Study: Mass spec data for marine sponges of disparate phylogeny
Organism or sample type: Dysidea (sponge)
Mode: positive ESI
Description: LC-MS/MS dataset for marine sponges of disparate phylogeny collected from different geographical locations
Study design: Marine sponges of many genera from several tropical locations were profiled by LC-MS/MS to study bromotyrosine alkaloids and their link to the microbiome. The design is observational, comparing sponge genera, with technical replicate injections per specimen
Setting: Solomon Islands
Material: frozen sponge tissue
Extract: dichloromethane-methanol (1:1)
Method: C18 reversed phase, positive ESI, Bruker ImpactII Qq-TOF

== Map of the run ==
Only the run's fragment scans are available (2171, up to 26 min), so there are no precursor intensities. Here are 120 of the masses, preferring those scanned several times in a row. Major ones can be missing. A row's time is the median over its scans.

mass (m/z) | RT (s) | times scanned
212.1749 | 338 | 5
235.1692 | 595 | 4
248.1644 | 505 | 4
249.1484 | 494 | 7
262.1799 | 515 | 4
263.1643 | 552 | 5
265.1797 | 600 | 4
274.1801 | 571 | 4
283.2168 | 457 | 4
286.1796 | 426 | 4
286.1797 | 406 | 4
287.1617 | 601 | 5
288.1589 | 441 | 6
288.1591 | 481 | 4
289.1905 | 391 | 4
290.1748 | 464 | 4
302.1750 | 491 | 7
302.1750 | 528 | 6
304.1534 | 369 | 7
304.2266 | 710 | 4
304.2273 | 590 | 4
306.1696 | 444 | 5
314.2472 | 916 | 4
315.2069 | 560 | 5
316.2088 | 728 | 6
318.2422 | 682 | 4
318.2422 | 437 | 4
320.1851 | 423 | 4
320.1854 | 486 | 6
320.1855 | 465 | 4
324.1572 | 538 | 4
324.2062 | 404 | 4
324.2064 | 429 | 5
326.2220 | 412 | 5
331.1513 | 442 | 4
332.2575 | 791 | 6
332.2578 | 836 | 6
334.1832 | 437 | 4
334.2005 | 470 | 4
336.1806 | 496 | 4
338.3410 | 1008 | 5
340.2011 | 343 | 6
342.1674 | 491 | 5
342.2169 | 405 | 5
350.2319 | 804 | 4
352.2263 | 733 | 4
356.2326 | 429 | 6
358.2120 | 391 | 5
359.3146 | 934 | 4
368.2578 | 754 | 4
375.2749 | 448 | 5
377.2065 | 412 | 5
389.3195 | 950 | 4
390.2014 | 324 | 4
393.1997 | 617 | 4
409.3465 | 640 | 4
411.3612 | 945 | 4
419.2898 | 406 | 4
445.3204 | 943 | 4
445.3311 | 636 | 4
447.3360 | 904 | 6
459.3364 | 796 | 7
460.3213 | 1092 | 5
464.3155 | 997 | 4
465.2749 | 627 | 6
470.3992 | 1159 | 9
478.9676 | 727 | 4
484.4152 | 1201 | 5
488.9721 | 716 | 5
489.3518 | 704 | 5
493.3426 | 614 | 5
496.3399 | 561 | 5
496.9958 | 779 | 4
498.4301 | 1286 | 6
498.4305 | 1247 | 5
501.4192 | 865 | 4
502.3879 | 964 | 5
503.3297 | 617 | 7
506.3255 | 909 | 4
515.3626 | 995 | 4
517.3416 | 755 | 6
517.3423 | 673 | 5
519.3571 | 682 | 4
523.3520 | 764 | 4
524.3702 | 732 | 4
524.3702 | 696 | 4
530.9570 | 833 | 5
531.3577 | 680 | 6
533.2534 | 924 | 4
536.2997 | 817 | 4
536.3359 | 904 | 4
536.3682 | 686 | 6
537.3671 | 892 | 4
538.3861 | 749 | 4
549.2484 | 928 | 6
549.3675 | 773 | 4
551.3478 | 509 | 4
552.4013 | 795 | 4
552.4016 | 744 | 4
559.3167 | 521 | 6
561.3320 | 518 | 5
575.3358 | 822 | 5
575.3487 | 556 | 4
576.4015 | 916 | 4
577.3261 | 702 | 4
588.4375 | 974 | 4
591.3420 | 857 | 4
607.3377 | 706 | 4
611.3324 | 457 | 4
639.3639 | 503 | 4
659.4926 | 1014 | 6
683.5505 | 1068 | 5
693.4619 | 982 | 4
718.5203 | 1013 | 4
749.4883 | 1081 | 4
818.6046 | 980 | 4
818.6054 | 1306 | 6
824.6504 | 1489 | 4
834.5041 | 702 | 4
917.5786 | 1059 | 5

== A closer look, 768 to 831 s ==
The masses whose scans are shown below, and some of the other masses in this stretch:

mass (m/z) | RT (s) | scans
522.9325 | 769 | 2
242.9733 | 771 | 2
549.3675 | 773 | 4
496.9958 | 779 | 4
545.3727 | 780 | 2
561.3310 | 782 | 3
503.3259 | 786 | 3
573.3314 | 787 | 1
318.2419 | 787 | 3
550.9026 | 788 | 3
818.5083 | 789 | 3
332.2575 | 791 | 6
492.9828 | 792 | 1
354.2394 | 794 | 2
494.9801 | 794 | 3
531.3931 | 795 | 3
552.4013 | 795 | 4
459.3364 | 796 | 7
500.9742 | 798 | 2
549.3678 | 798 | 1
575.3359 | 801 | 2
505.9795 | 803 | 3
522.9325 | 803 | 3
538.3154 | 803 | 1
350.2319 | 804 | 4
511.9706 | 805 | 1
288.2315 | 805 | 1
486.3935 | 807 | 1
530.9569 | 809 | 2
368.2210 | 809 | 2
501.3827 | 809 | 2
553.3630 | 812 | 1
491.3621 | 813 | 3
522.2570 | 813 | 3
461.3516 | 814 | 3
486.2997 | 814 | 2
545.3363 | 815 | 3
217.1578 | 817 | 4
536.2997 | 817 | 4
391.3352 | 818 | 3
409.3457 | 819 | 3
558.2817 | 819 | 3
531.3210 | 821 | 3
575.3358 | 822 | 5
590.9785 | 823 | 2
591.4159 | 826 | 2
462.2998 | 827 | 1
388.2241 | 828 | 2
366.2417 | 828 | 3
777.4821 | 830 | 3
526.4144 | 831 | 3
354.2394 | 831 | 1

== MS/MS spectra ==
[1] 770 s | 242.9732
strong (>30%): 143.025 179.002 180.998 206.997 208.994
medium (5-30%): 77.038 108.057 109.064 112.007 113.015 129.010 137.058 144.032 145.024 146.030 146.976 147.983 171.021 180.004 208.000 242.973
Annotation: Ion C8H10Cl3O2+, likely [M+H]+ of C8H9Cl3O2; structure open.
Peak assignments: 77.038 C6H5+ | 108.057 C7H8O+• | 109.064 C7H9O+ | 113.015 C6H6Cl+ | 129.010 C6H6ClO+ | 143.025 C7H8ClO+ loss of CH2Cl2O | 146.976 C6H5Cl2+ loss of C2H5ClO2 | 179.002 C7H9Cl2O+ loss of CHClO | 206.997 C8H9Cl2O2+ loss of HCl | 242.973 C8H10Cl3O2+ (precursor)

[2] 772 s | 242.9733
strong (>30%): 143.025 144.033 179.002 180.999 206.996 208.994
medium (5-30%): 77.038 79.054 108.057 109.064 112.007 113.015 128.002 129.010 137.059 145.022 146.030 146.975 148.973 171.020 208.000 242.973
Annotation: Ion C8H10Cl3O2+, likely [M+H]+ of C8H9Cl3O2; structure open.
Peak assignments: 77.038 C6H5+ | 79.054 C6H7+ | 108.057 C7H8O+• | 109.064 C7H9O+ | 113.015 C6H6Cl+ | 129.010 C6H6ClO+ | 143.025 C7H8ClO+ loss of CH2Cl2O | 146.975 C6H5Cl2+ loss of C2H5ClO2 | 179.002 C7H9Cl2O+ loss of CHClO | 242.973 C8H10Cl3O2+ (precursor)

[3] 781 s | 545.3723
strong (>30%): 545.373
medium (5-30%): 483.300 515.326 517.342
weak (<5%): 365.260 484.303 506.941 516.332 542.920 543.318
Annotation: Neutral losses: C2H4 to 517.342. Ranked ion formulas (unconfirmed): C35H49N2O3+ 0.14.

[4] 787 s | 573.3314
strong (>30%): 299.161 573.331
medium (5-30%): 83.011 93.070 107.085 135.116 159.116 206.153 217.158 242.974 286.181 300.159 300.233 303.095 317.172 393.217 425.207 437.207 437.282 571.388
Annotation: By mass alone: 107.085 C8H11+, 93.070 C7H9+.

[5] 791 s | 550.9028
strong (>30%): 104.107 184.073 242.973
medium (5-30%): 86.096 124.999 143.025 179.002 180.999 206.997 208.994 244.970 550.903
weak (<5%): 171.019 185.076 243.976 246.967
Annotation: By mass alone: 104.107 C5H14NO+, 86.096 C5H12N+. Commonly read as 104.107 (choline), though other structures fit.

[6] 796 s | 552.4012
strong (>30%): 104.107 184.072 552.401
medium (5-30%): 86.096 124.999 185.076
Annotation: lysophosphatidylcholine; LPC 20:0; C28H58NO7P; [M+H]+.
Peak assignments: 86.096 C5H12N+ | 104.107 C5H14NO+ | 124.999 C2H6O4P+ | 184.072 C5H15NO4P+ | 552.401 C28H59NO7P+ (precursor)

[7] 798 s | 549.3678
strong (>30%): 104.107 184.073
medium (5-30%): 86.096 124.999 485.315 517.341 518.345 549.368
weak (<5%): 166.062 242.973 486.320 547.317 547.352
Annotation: Neutral losses: CH4O to 517.341. By mass alone: 104.107 C5H14NO+, 86.096 C5H12N+. Commonly read as 104.107 (choline), though other structures fit.

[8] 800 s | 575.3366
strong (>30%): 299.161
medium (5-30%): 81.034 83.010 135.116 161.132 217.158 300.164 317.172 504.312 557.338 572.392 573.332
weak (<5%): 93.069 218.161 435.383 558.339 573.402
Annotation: Composition C34H48NaO6+; not identified further.
Peak assignments: 81.034 C5H5O+ | 83.010 C2H4NaO2+ | 93.069 C7H9+ | 161.132 C12H17+ | 217.158 C15H21O+ | 299.161 C17H24NaO3+ | 317.172 C17H26NaO4+

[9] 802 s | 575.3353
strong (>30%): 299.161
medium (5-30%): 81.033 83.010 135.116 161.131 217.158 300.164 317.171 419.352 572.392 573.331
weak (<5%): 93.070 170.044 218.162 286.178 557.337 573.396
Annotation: Composition C34H48NaO6+; not identified further.
Peak assignments: 81.033 C5H5O+ | 83.010 C2H4NaO2+ | 217.158 C15H21O+ | 299.161 C17H24NaO3+

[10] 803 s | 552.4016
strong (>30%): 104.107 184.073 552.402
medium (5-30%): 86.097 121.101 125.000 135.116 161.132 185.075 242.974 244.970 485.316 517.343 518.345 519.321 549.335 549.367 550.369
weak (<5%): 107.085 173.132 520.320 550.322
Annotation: Fragments are those of a lysophosphatidylcholine. Mass fits LPC 20:0, C28H58NO7P, as [M+H]+.
Peak assignments: 86.097 C5H12N+ | 104.107 C5H14NO+ | 107.085 C8H11+ | 125.000 C2H6O4P+ | 161.132 C12H17+ | 173.132 C13H17+ | 184.073 C5H15NO4P+ | 552.402 C28H59NO7P+ (precursor)

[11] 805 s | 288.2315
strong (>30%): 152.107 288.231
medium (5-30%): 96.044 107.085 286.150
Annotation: Ion C19H30NO+, likely [M+H]+ of C19H29NO; structure open. Class: Phenol ethers.
Peak assignments: 96.044 C5H6NO+ | 107.085 C8H11+ | 152.107 C9H14NO+ | 288.231 C19H30NO+ (precursor)

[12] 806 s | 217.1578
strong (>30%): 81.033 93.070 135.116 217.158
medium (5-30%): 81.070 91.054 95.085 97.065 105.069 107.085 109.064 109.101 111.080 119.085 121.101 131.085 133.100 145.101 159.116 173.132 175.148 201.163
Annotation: Composition C15H21O+; not identified further.
Peak assignments: 81.033 C5H5O+ | 81.070 C6H9+ | 91.054 C7H7+ | 93.070 C7H9+ | 95.085 C7H11+ | 97.065 C6H9O+ | 105.069 C8H9+ | 107.085 C8H11+ | 109.064 C7H9O+ | 109.101 C8H13+ | 111.080 C7H11O+ | 119.085 C9H11+ loss of C6H10O | 131.085 C10H11+ loss of C5H10O | 133.100 C10H13+ loss of C5H8O | 145.101 C11H13+ loss of C4H8O | 159.116 C12H15+ loss of C3H6O | 173.132 C13H17+ loss of C2H4O | 175.148 C13H19+ loss of C2H2O | 217.158 C15H21O+ (precursor)

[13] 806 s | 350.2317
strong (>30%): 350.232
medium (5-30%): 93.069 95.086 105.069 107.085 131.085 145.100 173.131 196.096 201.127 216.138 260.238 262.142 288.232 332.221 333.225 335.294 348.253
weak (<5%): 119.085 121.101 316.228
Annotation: Composition C20H32NO4+; not identified further.
Peak assignments: 93.069 C7H9+ | 95.086 C7H11+ | 105.069 C8H9+ | 107.085 C8H11+ | 119.085 C9H11+ | 131.085 C10H11+ | 173.131 C13H17+ | 201.127 C14H17O+ | 216.138 C14H18NO+ | 260.238 C18H30N+ loss of C2H2O4 | 288.232 C19H30NO+ loss of CH2O3 | 332.221 C20H30NO3+ loss of H2O | 350.232 C20H32NO4+ (precursor)

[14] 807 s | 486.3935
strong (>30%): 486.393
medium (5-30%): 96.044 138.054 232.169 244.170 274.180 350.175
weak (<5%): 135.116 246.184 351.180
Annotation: Ion formula probably C31H52NO3+.
Peak assignments: 96.044 C5H6NO+ | 138.054 C7H8NO2+ | 232.169 C15H22NO+ | 244.170 C16H22NO+ | 246.184 C16H24NO+ | 274.180 C17H24NO2+ | 486.393 C31H52NO3+ (precursor)

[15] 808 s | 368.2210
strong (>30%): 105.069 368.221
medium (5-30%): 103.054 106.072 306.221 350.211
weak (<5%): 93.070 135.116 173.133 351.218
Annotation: Composition C23H30NO3+; not identified further. Class: Prenol lipids.
Peak assignments: 103.054 C8H7+ | 105.069 C8H9+ | 306.221 C22H28N+ loss of CH2O3 | 350.211 C23H28NO2+ loss of H2O | 368.221 C23H30NO3+ (precursor)

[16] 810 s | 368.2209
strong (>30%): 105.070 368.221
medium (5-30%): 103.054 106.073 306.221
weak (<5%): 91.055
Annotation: Composition C23H30NO3+; not identified further. Class: Prenol lipids.
Peak assignments: 91.055 C7H7+ | 103.054 C8H7+ | 105.070 C8H9+ | 306.221 C22H28N+ loss of CH2O3 | 368.221 C23H30NO3+ (precursor)

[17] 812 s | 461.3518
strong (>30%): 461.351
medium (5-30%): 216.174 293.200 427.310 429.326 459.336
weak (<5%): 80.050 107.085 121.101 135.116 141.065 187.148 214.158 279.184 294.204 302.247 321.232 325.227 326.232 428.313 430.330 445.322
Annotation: Ion C31H45N2O+, likely [M+H]+ of C31H44N2O; structure open.
Peak assignments: 80.050 C5H6N+ | 107.085 C8H11+ | 187.148 C14H19+ | 216.174 C15H22N+ | 293.200 C20H25N2+ | 302.247 C20H32NO+ | 321.232 C22H29N2+ | 325.227 C21H29N2O+ | 427.310 C30H39N2+ | 429.326 C30H41N2+ loss of CH4O | 445.322 C30H41N2O+ loss of CH4 | 461.351 C31H45N2O+ (precursor)

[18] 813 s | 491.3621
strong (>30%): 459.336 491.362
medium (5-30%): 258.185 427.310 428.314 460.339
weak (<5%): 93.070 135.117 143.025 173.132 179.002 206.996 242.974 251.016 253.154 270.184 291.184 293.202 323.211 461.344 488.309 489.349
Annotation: Ion formula probably C32H47N2O2+.
Peak assignments: 93.070 C7H9+ | 173.132 C13H17+ | 258.185 C17H24NO+ | 270.184 C18H24NO+ | 293.202 C20H25N2+ | 323.211 C21H27N2O+ | 427.310 C30H39N2+ | 459.336 C31H43N2O+ loss of CH4O | 491.362 C32H47N2O2+ (precursor)

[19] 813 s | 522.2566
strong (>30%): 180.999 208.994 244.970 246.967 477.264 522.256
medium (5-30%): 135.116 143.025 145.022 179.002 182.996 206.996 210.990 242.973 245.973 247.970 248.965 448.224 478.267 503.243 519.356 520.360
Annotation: Ion formula probably C32H33N4O3+. What was isolated is the M+1 isotope of that ion.

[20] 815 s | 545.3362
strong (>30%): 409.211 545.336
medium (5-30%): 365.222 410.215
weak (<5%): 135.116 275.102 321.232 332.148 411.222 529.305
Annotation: Ion formula probably C34H45N2O4+.
Peak assignments: 365.222 C23H29N2O2+ | 409.211 C24H29N2O4+ | 529.305 C33H41N2O4+ loss of CH4 | 545.336 C34H45N2O4+ (precursor)

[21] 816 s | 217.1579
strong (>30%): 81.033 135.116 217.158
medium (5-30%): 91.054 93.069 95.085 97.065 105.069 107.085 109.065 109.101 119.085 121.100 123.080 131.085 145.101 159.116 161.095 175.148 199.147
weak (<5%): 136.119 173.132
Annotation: Composition C15H21O+; not identified further.
Peak assignments: 81.033 C5H5O+ | 91.054 C7H7+ | 93.069 C7H9+ | 95.085 C7H11+ | 97.065 C6H9O+ | 105.069 C8H9+ | 107.085 C8H11+ | 109.065 C7H9O+ | 109.101 C8H13+ | 119.085 C9H11+ loss of C6H10O | 123.080 C8H11O+ loss of C7H10 | 131.085 C10H11+ loss of C5H10O | 145.101 C11H13+ loss of C4H8O | 159.116 C12H15+ loss of C3H6O | 173.132 C13H17+ loss of C2H4O | 175.148 C13H19+ loss of C2H2O | 199.147 C15H19+ loss of H2O | 217.158 C15H21O+ (precursor)

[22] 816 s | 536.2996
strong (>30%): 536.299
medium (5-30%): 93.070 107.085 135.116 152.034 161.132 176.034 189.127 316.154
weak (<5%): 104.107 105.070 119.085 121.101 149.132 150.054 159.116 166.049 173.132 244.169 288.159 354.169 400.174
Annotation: Ion formula probably C32H42NO6+.
Peak assignments: 93.070 C7H9+ | 104.107 C5H14NO+ | 105.070 C8H9+ | 107.085 C8H11+ | 119.085 C9H11+ | 149.132 C11H17+ | 150.054 C8H8NO2+ | 152.034 C7H6NO3+ | 161.132 C12H17+ | 166.049 C8H8NO3+ | 173.132 C13H17+ | 176.034 C9H6NO3+ | 189.127 C13H17O+ | 244.169 C16H22NO+ | 288.159 C17H22NO3+ | 316.154 C18H22NO4+ | 354.169 C21H24NO4+ | 400.174 C22H26NO6+ | 536.299 C32H42NO6+ (precursor)

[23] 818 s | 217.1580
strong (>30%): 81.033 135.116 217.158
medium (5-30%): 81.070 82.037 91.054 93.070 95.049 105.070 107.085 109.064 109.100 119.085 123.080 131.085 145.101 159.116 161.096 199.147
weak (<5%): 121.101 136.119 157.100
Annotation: Composition C15H21O+; not identified further.
Peak assignments: 81.033 C5H5O+ | 81.070 C6H9+ | 91.054 C7H7+ | 93.070 C7H9+ | 95.049 C6H7O+ | 105.070 C8H9+ | 107.085 C8H11+ | 109.064 C7H9O+ | 109.100 C8H13+ | 119.085 C9H11+ loss of C6H10O | 123.080 C8H11O+ loss of C7H10 | 131.085 C10H11+ loss of C5H10O | 145.101 C11H13+ loss of C4H8O | 157.100 C12H13+ loss of C3H8O | 159.116 C12H15+ loss of C3H6O | 161.096 C11H13O+ loss of C4H8 | 199.147 C15H19+ loss of H2O | 217.158 C15H21O+ (precursor)

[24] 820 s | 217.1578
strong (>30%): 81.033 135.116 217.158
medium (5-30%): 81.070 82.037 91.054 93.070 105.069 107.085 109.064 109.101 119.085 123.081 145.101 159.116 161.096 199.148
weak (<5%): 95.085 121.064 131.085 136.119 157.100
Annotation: Composition C15H21O+; not identified further.
Peak assignments: 81.033 C5H5O+ | 81.070 C6H9+ | 91.054 C7H7+ | 93.070 C7H9+ | 95.085 C7H11+ | 105.069 C8H9+ | 107.085 C8H11+ | 109.064 C7H9O+ | 109.101 C8H13+ | 119.085 C9H11+ loss of C6H10O | 121.064 C8H9O+ loss of C7H12 | 123.081 C8H11O+ loss of C7H10 | 131.085 C10H11+ loss of C5H10O | 145.101 C11H13+ loss of C4H8O | 159.116 C12H15+ loss of C3H6O | 161.096 C11H13O+ loss of C4H8 | 199.148 C15H19+ loss of H2O | 217.158 C15H21O+ (precursor)

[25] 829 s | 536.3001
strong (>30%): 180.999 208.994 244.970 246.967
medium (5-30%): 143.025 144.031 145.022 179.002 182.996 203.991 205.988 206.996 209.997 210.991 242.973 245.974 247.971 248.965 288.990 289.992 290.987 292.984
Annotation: Ion formula probably C32H42NO6+. A better scan would help confirm this. Much of the strong signal is not assigned to this ion.

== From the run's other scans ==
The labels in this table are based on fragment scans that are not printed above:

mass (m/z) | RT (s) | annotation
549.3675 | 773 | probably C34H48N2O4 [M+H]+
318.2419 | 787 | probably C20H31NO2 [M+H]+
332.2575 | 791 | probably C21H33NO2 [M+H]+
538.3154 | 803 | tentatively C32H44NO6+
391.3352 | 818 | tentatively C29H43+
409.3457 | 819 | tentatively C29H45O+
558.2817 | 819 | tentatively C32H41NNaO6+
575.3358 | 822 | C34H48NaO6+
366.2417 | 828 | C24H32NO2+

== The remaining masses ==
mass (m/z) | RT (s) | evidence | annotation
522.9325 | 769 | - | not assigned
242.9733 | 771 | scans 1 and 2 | probably C8H9Cl3O2 [M+H]+
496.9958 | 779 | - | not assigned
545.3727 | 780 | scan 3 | not assigned
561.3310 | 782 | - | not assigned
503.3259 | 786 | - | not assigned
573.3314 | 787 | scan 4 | not assigned
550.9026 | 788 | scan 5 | not assigned
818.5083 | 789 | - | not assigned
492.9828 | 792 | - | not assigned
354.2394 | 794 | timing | probably [M+Na]+ of the molecule that gives 332.2575 (C21H33NO2)
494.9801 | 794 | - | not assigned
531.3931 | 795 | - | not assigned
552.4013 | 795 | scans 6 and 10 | LPC 20:0, C28H58NO7P [M+H]+
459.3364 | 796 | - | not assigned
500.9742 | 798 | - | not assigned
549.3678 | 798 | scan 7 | not assigned
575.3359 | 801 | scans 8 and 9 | C34H48NaO6+
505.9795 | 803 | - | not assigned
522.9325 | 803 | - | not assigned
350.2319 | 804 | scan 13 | C20H32NO4+
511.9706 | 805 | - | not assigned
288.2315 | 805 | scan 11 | probably C19H29NO [M+H]+
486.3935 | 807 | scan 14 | tentatively C31H52NO3+
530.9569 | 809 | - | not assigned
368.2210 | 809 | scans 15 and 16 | C23H30NO3+
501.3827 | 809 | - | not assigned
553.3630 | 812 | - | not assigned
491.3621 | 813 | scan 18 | tentatively C32H47N2O2+
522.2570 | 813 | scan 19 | perhaps an isotope peak of C32H33N4O3+
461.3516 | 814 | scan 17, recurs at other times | probably C31H44N2O [M+H]+ (perhaps background, or a peak's tail)
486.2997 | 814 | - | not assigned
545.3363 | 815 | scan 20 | tentatively C34H45N2O4+
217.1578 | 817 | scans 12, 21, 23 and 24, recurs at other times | C15H21O+ (perhaps background, or a peak's tail)
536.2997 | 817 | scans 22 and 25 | tentatively C32H42NO6+
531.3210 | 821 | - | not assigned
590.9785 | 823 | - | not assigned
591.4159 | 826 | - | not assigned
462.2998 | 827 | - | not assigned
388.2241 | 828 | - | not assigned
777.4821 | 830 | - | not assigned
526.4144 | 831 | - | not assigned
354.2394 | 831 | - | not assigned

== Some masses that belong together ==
- At 791 s, 2 masses probably come from one molecule, C21H33NO2: 332.2575 [M+H]+ and 354.2394 [M+Na]+.